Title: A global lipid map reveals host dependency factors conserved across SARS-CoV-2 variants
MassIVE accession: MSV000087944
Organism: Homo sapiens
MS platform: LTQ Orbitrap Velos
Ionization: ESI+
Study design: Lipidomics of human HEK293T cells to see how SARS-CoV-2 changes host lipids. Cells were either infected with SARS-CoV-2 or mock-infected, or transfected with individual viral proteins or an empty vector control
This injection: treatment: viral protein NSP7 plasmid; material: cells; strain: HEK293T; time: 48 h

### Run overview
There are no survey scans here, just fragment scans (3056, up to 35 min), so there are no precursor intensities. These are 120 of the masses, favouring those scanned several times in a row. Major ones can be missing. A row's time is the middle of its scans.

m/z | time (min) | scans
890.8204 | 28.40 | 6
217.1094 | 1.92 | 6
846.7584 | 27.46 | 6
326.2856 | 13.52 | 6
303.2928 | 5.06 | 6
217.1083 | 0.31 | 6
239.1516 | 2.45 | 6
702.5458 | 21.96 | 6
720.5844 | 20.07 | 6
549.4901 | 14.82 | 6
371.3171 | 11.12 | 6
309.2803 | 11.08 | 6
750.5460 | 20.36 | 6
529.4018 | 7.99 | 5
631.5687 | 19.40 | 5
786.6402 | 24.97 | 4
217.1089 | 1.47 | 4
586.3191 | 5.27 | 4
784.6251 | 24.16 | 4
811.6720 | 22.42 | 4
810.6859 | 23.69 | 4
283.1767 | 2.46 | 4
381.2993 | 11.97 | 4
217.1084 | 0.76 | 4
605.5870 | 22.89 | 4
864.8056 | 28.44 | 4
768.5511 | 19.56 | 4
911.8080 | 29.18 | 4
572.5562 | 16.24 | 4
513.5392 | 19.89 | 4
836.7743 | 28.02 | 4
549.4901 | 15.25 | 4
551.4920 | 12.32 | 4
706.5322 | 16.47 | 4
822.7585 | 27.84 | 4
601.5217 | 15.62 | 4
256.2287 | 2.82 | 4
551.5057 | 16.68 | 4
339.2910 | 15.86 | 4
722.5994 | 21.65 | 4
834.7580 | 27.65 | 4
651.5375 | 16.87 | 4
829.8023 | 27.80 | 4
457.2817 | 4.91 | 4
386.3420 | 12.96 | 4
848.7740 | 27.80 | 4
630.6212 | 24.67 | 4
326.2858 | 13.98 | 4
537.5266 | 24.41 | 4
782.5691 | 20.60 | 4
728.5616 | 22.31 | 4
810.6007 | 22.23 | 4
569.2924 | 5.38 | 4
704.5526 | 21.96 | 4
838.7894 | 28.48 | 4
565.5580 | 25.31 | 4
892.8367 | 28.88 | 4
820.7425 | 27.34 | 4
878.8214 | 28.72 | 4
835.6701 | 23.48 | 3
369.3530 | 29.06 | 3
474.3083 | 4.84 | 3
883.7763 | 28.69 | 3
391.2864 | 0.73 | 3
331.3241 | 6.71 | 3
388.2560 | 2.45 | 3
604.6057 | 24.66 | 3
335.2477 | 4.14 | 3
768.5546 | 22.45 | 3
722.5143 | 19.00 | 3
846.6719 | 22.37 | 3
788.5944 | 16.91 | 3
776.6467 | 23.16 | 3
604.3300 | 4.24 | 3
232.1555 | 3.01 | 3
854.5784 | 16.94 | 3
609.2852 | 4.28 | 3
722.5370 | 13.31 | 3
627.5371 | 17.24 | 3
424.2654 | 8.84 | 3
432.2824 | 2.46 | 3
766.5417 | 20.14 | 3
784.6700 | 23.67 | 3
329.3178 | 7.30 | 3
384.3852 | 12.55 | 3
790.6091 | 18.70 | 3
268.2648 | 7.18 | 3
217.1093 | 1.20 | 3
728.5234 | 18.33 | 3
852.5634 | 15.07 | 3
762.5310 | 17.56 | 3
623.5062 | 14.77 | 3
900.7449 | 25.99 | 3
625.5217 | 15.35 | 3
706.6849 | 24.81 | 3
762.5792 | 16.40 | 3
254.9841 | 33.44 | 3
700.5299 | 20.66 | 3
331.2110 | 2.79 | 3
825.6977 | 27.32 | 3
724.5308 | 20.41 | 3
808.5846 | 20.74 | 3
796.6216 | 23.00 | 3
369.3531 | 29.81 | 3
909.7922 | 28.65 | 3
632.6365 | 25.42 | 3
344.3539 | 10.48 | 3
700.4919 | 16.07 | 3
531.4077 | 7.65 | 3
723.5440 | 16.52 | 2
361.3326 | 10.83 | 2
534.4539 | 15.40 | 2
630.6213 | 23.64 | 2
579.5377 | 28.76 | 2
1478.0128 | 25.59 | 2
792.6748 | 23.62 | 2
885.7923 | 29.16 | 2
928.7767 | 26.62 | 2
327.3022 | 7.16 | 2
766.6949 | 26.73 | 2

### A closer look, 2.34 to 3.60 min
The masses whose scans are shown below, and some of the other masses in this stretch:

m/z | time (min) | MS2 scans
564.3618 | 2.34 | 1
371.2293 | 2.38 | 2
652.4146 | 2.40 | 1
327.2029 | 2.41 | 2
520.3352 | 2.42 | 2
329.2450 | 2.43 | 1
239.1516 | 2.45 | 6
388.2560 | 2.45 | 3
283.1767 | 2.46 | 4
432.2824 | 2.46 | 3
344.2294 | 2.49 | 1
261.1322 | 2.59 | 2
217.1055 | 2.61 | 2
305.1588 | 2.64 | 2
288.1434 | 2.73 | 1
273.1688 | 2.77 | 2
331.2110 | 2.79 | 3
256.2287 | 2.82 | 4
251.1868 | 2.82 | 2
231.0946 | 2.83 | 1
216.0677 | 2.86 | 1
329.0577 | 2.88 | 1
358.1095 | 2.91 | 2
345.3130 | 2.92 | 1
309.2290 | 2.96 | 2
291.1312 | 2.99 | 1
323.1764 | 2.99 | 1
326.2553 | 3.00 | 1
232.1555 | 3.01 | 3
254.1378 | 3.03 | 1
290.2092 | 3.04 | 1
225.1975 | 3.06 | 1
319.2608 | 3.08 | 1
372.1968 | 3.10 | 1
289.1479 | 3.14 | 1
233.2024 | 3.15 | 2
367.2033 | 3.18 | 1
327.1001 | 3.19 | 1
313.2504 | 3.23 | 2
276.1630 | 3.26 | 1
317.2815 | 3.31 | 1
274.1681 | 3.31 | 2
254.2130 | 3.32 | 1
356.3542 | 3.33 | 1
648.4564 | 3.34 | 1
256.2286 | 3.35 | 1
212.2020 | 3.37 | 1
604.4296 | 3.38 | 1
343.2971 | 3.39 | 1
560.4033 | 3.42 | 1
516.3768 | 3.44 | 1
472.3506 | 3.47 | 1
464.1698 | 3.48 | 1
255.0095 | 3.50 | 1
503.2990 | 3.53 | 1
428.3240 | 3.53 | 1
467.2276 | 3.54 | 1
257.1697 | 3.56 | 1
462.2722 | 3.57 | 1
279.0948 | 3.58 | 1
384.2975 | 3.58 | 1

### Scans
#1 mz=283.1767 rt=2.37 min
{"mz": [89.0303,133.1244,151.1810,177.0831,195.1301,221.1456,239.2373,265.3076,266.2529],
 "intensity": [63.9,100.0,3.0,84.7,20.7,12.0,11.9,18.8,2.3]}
Composition C12H27O7+; not identified further. This scan alone may not settle the call. Much of the strong signal is not assigned to this ion.

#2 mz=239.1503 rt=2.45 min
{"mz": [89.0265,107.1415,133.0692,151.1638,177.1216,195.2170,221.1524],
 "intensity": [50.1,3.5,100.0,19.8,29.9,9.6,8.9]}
Composition C10H23O6+; not identified further. This scan alone may not settle the call.

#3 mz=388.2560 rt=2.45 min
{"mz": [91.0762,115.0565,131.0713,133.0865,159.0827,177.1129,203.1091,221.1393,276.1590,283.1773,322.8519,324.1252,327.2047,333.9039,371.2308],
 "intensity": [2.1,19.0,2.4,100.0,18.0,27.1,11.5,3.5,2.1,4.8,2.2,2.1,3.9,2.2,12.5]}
[M+NH4]+ of C16H34O9, probably Octaethylene glycol, OCCOCCOCCOCCOCCOCCOCCOCCO. Confidence 0.88. Class: Organooxygen compounds.
Fragment ions: m/z 283.1773 C12H27O7+ (C4H11NO2 lost) | m/z 177.1129 C8H17O4+ | m/z 133.0865 C6H13O3+
Structure candidates for C16H34O9 [M+NH4]+, most likely first: Octaethylene glycol, OCCOCCOCCOCCOCCOCCOCCOCCO, p=0.88 | none of these, p=0.12

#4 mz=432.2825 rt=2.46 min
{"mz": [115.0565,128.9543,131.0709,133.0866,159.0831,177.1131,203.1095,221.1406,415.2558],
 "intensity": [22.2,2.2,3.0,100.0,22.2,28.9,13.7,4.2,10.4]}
[M+NH4]+ of C18H38O10, probably Nonaethylene glycol, OCCOCCOCCOCCOCCOCCOCCOCCOCCO. Confidence 0.79.
Fragment ions: m/z 415.2558 C18H39O10+ (NH3 lost) | m/z 177.1131 C8H17O4+ | m/z 133.0866 C6H13O3+
Structure candidates for C18H38O10 [M+NH4]+, most likely first: Nonaethylene glycol, OCCOCCOCCOCCOCCOCCOCCOCCOCCO, p=0.79 | none of these, p=0.21

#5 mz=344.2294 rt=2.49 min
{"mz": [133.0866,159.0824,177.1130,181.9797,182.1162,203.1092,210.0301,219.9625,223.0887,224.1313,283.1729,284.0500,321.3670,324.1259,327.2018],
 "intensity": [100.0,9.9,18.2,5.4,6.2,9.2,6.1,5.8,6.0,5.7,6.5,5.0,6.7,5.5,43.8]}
[M+NH4]+ of C14H30O8, probably heptaethylene glycol, OCCOCCOCCOCCOCCOCCOCCO. This scan alone may not settle the call. Confidence 0.90.
Fragment ions: m/z 177.1130 C8H17O4+ | m/z 133.0866 C6H13O3+
Structure candidates for C14H30O8 [M+NH4]+, most likely first: heptaethylene glycol, OCCOCCOCCOCCOCCOCCOCCO, p=0.90 | none of these, p=0.10

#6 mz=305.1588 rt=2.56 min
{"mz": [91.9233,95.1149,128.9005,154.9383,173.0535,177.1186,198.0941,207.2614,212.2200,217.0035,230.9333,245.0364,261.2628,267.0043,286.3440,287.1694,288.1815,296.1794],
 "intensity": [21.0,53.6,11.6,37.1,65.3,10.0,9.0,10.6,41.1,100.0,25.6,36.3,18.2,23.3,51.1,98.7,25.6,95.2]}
Composition C12H26NaO7+; not identified further. Another ion of the same compound would help confirm this. Much of the strong signal is not assigned to this ion.

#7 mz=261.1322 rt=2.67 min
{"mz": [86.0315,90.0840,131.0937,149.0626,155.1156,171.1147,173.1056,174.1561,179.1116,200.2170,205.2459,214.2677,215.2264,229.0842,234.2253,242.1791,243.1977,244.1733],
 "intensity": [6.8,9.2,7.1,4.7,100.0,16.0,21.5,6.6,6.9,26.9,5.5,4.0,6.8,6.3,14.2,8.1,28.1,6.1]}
Ion formula probably C10H22NaO6+. This scan alone may not settle the call. Much of the strong signal is not assigned to this ion.

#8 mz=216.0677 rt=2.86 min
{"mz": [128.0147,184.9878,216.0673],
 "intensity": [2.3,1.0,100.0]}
Ion C7H15NNaO3S+, likely [M+Na]+ of C7H15NO3S; structure open. This scan alone may not settle the call. Confidence 0.71.
Fragment ions: m/z 216.0673 C7H15NNaO3S+ precursor | m/z 128.0147 C3H7NNaOS+ (C4H8O2 lost)

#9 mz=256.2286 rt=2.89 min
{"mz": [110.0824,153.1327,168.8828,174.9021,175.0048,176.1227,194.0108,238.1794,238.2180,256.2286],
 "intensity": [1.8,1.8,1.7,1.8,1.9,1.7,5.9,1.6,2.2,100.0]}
Ion formula probably C15H30NO2+. This scan alone may not settle the call.

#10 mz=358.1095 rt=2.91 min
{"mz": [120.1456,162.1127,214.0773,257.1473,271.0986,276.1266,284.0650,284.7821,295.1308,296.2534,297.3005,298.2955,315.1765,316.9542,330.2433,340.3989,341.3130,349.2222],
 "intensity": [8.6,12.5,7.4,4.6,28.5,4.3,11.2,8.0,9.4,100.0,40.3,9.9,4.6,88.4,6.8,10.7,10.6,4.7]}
Ion formula probably C16H22Cl2N3O2+. This scan alone may not settle the call. Much of the strong signal is not assigned to this ion.

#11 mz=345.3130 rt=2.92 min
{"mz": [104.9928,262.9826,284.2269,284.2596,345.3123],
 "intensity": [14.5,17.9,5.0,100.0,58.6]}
Candidate ion formulas, none certain: C19H41N2O3+ 0.10. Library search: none.

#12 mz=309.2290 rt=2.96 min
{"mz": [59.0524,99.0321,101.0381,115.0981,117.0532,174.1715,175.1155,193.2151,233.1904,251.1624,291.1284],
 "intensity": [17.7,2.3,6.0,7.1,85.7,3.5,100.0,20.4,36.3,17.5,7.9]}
Composition C15H33O6+; not identified further. This scan alone may not settle the call. Much of the strong signal is not assigned to this ion.

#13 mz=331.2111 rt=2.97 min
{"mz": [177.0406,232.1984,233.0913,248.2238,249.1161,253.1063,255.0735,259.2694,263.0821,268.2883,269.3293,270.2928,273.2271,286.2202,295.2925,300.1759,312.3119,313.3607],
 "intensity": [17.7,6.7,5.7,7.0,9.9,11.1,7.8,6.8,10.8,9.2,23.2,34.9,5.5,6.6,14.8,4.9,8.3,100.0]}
Composition C15H32NaO6+; not identified further. Another ion of the same compound would help confirm this. Much of the strong signal is not assigned to this ion.

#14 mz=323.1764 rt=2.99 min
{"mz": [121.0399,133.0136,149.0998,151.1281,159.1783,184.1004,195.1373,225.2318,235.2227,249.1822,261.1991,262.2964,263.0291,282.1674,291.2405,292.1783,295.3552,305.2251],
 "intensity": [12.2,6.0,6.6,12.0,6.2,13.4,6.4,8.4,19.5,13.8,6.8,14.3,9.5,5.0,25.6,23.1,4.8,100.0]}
Ion formula probably C20H23N2O2+. This scan alone may not settle the call. Much of the strong signal is not assigned to this ion.

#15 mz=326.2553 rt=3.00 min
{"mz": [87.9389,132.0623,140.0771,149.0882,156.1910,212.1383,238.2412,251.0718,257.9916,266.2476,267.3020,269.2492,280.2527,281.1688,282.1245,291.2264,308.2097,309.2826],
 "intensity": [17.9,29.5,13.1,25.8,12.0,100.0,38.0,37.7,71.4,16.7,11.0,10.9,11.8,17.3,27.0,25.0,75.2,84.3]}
Ion formula probably C15H36NO6+. Another ion of the same compound would help confirm this. Much of the strong signal is not assigned to this ion.

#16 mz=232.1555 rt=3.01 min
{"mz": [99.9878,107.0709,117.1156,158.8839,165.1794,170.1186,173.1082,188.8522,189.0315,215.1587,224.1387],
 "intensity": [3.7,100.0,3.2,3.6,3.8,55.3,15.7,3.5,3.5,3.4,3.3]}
Ion formula probably C11H22NO4+. Confidence 0.64.
Fragment ions: m/z 170.1186 C9H16NO2+ (C2H6O2 lost) | m/z 107.0709 C4H11O3+ (C7H11NO lost)

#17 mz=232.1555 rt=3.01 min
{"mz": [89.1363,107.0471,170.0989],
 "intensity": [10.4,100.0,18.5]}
Ion formula probably C11H22NO4+. This scan alone may not settle the call. Much of the strong signal is not assigned to this ion.

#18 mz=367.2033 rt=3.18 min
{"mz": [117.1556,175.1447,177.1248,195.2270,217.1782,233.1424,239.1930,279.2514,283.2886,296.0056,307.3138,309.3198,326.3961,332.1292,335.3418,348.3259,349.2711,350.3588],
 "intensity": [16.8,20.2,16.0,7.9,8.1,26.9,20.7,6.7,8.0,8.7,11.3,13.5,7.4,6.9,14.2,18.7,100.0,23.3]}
Ion formula probably C22H27N2O3+. Much of the strong signal is not assigned to this ion.

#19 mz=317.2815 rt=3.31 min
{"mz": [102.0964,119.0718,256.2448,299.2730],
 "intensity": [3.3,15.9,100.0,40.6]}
Composition C17H37N2O3+; not identified further. This scan alone may not settle the call. Much of the strong signal is not assigned to this ion.

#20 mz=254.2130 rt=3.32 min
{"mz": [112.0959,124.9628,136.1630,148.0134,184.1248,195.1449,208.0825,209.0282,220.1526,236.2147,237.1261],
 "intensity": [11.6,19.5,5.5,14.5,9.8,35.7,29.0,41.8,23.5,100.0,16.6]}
Composition C15H28NO2+; not identified further. This scan alone may not settle the call. Much of the strong signal is not assigned to this ion.

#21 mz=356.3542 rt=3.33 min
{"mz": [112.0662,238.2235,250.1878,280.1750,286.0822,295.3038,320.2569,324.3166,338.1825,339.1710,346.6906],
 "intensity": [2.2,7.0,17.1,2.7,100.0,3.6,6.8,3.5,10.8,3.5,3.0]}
Ion formula probably C22H46NO2+. Much of the strong signal is not assigned to this ion.

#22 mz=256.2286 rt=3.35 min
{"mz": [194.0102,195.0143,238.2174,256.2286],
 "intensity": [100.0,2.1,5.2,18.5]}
Composition C15H30NO2+; not identified further. This scan alone may not settle the call. Much of the strong signal is not assigned to this ion.

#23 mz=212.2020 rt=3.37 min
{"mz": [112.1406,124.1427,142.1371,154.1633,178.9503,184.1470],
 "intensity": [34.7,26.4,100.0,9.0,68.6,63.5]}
Ion formula probably C13H26NO+. This scan alone may not settle the call. Much of the strong signal is not assigned to this ion.

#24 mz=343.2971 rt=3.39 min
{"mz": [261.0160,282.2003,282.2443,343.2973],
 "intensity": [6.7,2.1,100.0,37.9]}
Ion formula probably C19H39N2O3+. Confidence 0.90.
Fragment ions: m/z 343.2973 C19H39N2O3+ precursor | m/z 282.2443 C17H32NO2+ (C2H7NO lost)

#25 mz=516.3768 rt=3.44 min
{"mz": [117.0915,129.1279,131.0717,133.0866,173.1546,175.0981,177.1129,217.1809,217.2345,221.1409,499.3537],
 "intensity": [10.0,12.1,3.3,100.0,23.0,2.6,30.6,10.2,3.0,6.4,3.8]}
Tentatively CCCCCCOCCOCCOCCOCCOCCOCCOCCOCCOCCO (C24H50O10, [M+NH4]+). Confidence 0.61. Class: Organooxygen compounds.
Fragment ions: m/z 217.1809 C12H25O3+ | m/z 177.1129 C8H17O4+ | m/z 173.1546 C10H21O2+ | m/z 133.0866 C6H13O3+ | m/z 129.1279 C8H17O+ | m/z 117.0915 C6H13O2+
Structure candidates for C24H50O10 [M+NH4]+, most likely first: CCCCCCOCCOCCOCCOCCOCCOCCOCCOCCOCCO, p=0.61 | CCC(C)CCOCCOCCOCCOCCOCCOCCOCCOCCOCCO (in silico), p=0.03 | none of these, p=0.36

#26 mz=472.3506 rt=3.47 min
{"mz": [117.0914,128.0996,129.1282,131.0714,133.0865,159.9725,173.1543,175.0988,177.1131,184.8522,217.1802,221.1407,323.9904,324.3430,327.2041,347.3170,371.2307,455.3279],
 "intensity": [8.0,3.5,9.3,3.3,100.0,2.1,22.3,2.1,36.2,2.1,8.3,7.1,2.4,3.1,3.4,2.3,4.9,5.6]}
Tentatively CCCCCCOCCOCCOCCOCCOCCOCCOCCOCCO (C22H46O9, [M+NH4]+). Confidence 0.65. Class: Organooxygen compounds.
Fragment ions: m/z 371.2307 C16H35O9+ (C6H15N lost) | m/z 217.1802 C12H25O3+ | m/z 177.1131 C8H17O4+ | m/z 173.1543 C10H21O2+ | m/z 133.0865 C6H13O3+ | m/z 129.1282 C8H17O+ | m/z 117.0914 C6H13O2+
Structure candidates for C22H46O9 [M+NH4]+, most likely first: CCCCCCOCCOCCOCCOCCOCCOCCOCCOCCO, p=0.65 | CCC(C)CCOCCOCCOCCOCCOCCOCCOCCOCCO, p=0.08 | none of these, p=0.27

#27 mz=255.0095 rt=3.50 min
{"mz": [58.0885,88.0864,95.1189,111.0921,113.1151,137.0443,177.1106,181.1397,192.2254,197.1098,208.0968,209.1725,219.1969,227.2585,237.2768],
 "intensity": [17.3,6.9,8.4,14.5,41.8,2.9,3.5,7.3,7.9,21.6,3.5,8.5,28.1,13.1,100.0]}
Ion formula probably C10H11N2S3+. This scan alone may not settle the call. Much of the strong signal is not assigned to this ion.

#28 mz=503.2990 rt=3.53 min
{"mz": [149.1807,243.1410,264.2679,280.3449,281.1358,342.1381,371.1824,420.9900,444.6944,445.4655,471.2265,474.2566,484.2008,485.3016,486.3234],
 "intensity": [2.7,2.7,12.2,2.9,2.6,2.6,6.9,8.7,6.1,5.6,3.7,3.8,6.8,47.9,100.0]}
Ion formula probably C24H43N2O9+. Another ion of the same compound would help confirm this. Much of the strong signal is not assigned to this ion.

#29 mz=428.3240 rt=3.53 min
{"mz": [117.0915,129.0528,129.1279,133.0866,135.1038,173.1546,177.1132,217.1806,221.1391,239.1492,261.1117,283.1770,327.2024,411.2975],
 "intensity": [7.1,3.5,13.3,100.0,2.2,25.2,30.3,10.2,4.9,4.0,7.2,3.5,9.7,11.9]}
Tentatively CCCCCCOCCOCCOCCOCCOCCOCCOCCO (C20H42O8, [M+NH4]+). Confidence 0.51. Class: Organooxygen compounds.
Fragment ions: m/z 411.2975 C20H43O8+ (NH3 lost) | m/z 327.2024 C14H31O8+ (C6H15N lost) | m/z 239.1492 C10H23O6+ (C10H23NO2 lost) | m/z 221.1391 C10H21O5+ | m/z 217.1806 C12H25O3+ | m/z 177.1132 C8H17O4+ | m/z 173.1546 C10H21O2+ | m/z 133.0866 C6H13O3+ | m/z 129.1279 C8H17O+ | m/z 117.0915 C6H13O2+
Structure candidates for C20H42O8 [M+NH4]+, most likely first: CCCCCCOCCOCCOCCOCCOCCOCCOCCO, p=0.51 | CCC(C)CCOCCOCCOCCOCCOCCOCCOCCO, p=0.10 | CC(C)(C)CCOCCOCCOCCOCCOCCOCCOCCO, p=0.06 | CCCC(C)COCCOCCOCCOCCOCCOCCOCCO, p=0.03 | none of these, p=0.30

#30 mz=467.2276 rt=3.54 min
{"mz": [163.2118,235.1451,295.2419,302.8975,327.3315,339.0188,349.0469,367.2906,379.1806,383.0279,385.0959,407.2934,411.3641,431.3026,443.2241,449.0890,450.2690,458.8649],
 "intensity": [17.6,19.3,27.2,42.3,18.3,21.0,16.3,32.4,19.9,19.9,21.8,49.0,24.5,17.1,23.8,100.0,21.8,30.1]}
Ion formula probably C22H36NaO9+. Another ion of the same compound would help confirm this. Much of the strong signal is not assigned to this ion.

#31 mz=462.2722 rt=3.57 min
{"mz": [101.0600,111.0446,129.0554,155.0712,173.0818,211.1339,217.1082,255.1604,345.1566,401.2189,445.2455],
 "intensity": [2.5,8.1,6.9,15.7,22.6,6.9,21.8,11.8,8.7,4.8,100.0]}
Ion C22H40NO9+, likely [M+NH4]+ of C22H36O9; structure open. Confidence 0.82.
Fragment ions: m/z 445.2455 C22H37O9+ (NH3 lost) | m/z 401.2189 C20H33O8+ (C2H7NO lost) | m/z 345.1566 C16H25O8+ (C6H15NO lost) | m/z 255.1604 C14H23O4+ | m/z 217.1082 C10H17O5+ | m/z 211.1339 C12H19O3+ | m/z 173.0818 C8H13O4+ | m/z 155.0712 C8H11O3+ | m/z 129.0554 C6H9O3+ | m/z 111.0446 C6H7O2+

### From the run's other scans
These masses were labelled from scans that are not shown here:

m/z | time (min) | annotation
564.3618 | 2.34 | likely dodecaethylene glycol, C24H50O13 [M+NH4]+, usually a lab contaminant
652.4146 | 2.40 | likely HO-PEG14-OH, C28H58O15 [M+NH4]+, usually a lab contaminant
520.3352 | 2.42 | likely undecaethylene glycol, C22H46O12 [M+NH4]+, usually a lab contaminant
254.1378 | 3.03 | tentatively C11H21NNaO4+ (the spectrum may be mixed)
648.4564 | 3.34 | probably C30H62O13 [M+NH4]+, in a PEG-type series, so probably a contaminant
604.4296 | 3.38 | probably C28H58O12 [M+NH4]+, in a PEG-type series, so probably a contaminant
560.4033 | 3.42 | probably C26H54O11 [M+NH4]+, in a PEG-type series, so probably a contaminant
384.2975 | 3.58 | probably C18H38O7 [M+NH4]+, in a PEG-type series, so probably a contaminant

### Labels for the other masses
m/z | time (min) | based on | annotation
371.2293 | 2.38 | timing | probably [M+H]+ of the molecule that gives 388.2560 (likely Octaethylene glycol), usually a lab contaminant
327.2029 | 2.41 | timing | probably [M+H]+ of the molecule that gives 344.2294 (likely heptaethylene glycol), usually a lab contaminant
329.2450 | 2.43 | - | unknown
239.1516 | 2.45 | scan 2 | probably C10H23O6+
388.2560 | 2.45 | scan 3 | likely Octaethylene glycol, C16H34O9 [M+NH4]+, usually a lab contaminant
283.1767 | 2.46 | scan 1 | probably C12H27O7+ (the spectrum may be mixed)
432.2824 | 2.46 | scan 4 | likely Nonaethylene glycol, C18H38O10 [M+NH4]+, usually a lab contaminant
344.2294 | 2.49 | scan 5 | likely heptaethylene glycol, C14H30O8 [M+NH4]+, usually a lab contaminant
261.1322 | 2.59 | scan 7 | tentatively C10H22NaO6+ (the spectrum may be mixed)
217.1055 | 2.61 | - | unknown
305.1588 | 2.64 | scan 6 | probably C12H26NaO7+ (the spectrum may be mixed)
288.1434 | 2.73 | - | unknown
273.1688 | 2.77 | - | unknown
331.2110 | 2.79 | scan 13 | probably C15H32NaO6+ (the spectrum may be mixed)
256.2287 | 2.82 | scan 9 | tentatively C15H30NO2+
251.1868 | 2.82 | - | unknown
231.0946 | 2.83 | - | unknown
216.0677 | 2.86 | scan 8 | probably C7H15NO3S [M+Na]+
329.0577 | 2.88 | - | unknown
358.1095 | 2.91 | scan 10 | tentatively C16H22Cl2N3O2+ (the spectrum may be mixed)
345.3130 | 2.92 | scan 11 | unknown
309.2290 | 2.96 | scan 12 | probably C15H33O6+ (the spectrum may be mixed)
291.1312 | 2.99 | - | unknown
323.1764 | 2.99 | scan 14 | tentatively C20H23N2O2+ (the spectrum may be mixed)
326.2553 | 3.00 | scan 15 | tentatively C15H36NO6+ (the spectrum may be mixed)
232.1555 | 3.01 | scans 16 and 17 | tentatively C11H22NO4+
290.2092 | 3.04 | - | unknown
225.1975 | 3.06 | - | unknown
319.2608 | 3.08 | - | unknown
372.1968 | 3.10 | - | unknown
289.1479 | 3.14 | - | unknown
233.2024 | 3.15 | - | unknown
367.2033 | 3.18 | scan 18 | tentatively C22H27N2O3+ (the spectrum may be mixed)
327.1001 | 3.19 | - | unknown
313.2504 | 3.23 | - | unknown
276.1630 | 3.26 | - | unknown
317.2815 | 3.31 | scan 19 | probably C17H37N2O3+ (the spectrum may be mixed)
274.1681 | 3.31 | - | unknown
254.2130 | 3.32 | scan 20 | probably C15H28NO2+ (the spectrum may be mixed)
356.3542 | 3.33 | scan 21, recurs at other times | tentatively C22H46NO2+ (the spectrum may be mixed) (perhaps background, or a peak's tail)
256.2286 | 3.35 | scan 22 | probably C15H30NO2+ (the spectrum may be mixed)
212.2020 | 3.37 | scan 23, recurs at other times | tentatively C13H26NO+ (the spectrum may be mixed) (perhaps background, or a peak's tail)
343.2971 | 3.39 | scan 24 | tentatively C19H39N2O3+
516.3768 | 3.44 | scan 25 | tentatively CCCCCCOCCOCCOCCOCCOCCOCCOCCOCCOCCO, C24H50O10 [M+NH4]+, usually a lab contaminant
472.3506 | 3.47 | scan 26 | tentatively CCCCCCOCCOCCOCCOCCOCCOCCOCCOCCO, C22H46O9 [M+NH4]+, usually a lab contaminant
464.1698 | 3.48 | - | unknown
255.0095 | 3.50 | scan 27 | tentatively C10H11N2S3+ (the spectrum may be mixed)
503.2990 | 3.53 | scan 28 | tentatively C24H43N2O9+ (the spectrum may be mixed)
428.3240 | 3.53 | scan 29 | tentatively CCCCCCOCCOCCOCCOCCOCCOCCOCCO, C20H42O8 [M+NH4]+, usually a lab contaminant
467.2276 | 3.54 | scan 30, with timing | probably [M+Na]+ of the molecule that gives 462.2722 (C22H36O9)
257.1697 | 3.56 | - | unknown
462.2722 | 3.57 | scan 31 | probably C22H36O9 [M+NH4]+
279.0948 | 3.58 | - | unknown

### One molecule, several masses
- At 2.45 min, 2 masses probably come from one molecule, likely Octaethylene glycol (C16H34O9), usually a lab contaminant: 388.2560 [M+NH4]+ and 371.2293 [M+H]+.
- At 2.49 min, 2 masses probably come from one molecule, likely heptaethylene glycol (C14H30O8), usually a lab contaminant: 344.2294 [M+NH4]+ and 327.2029 [M+H]+.
- At 3.57 min, 2 masses probably come from one molecule, C22H36O9: 462.2722 [M+NH4]+ and 467.2276 [M+Na]+.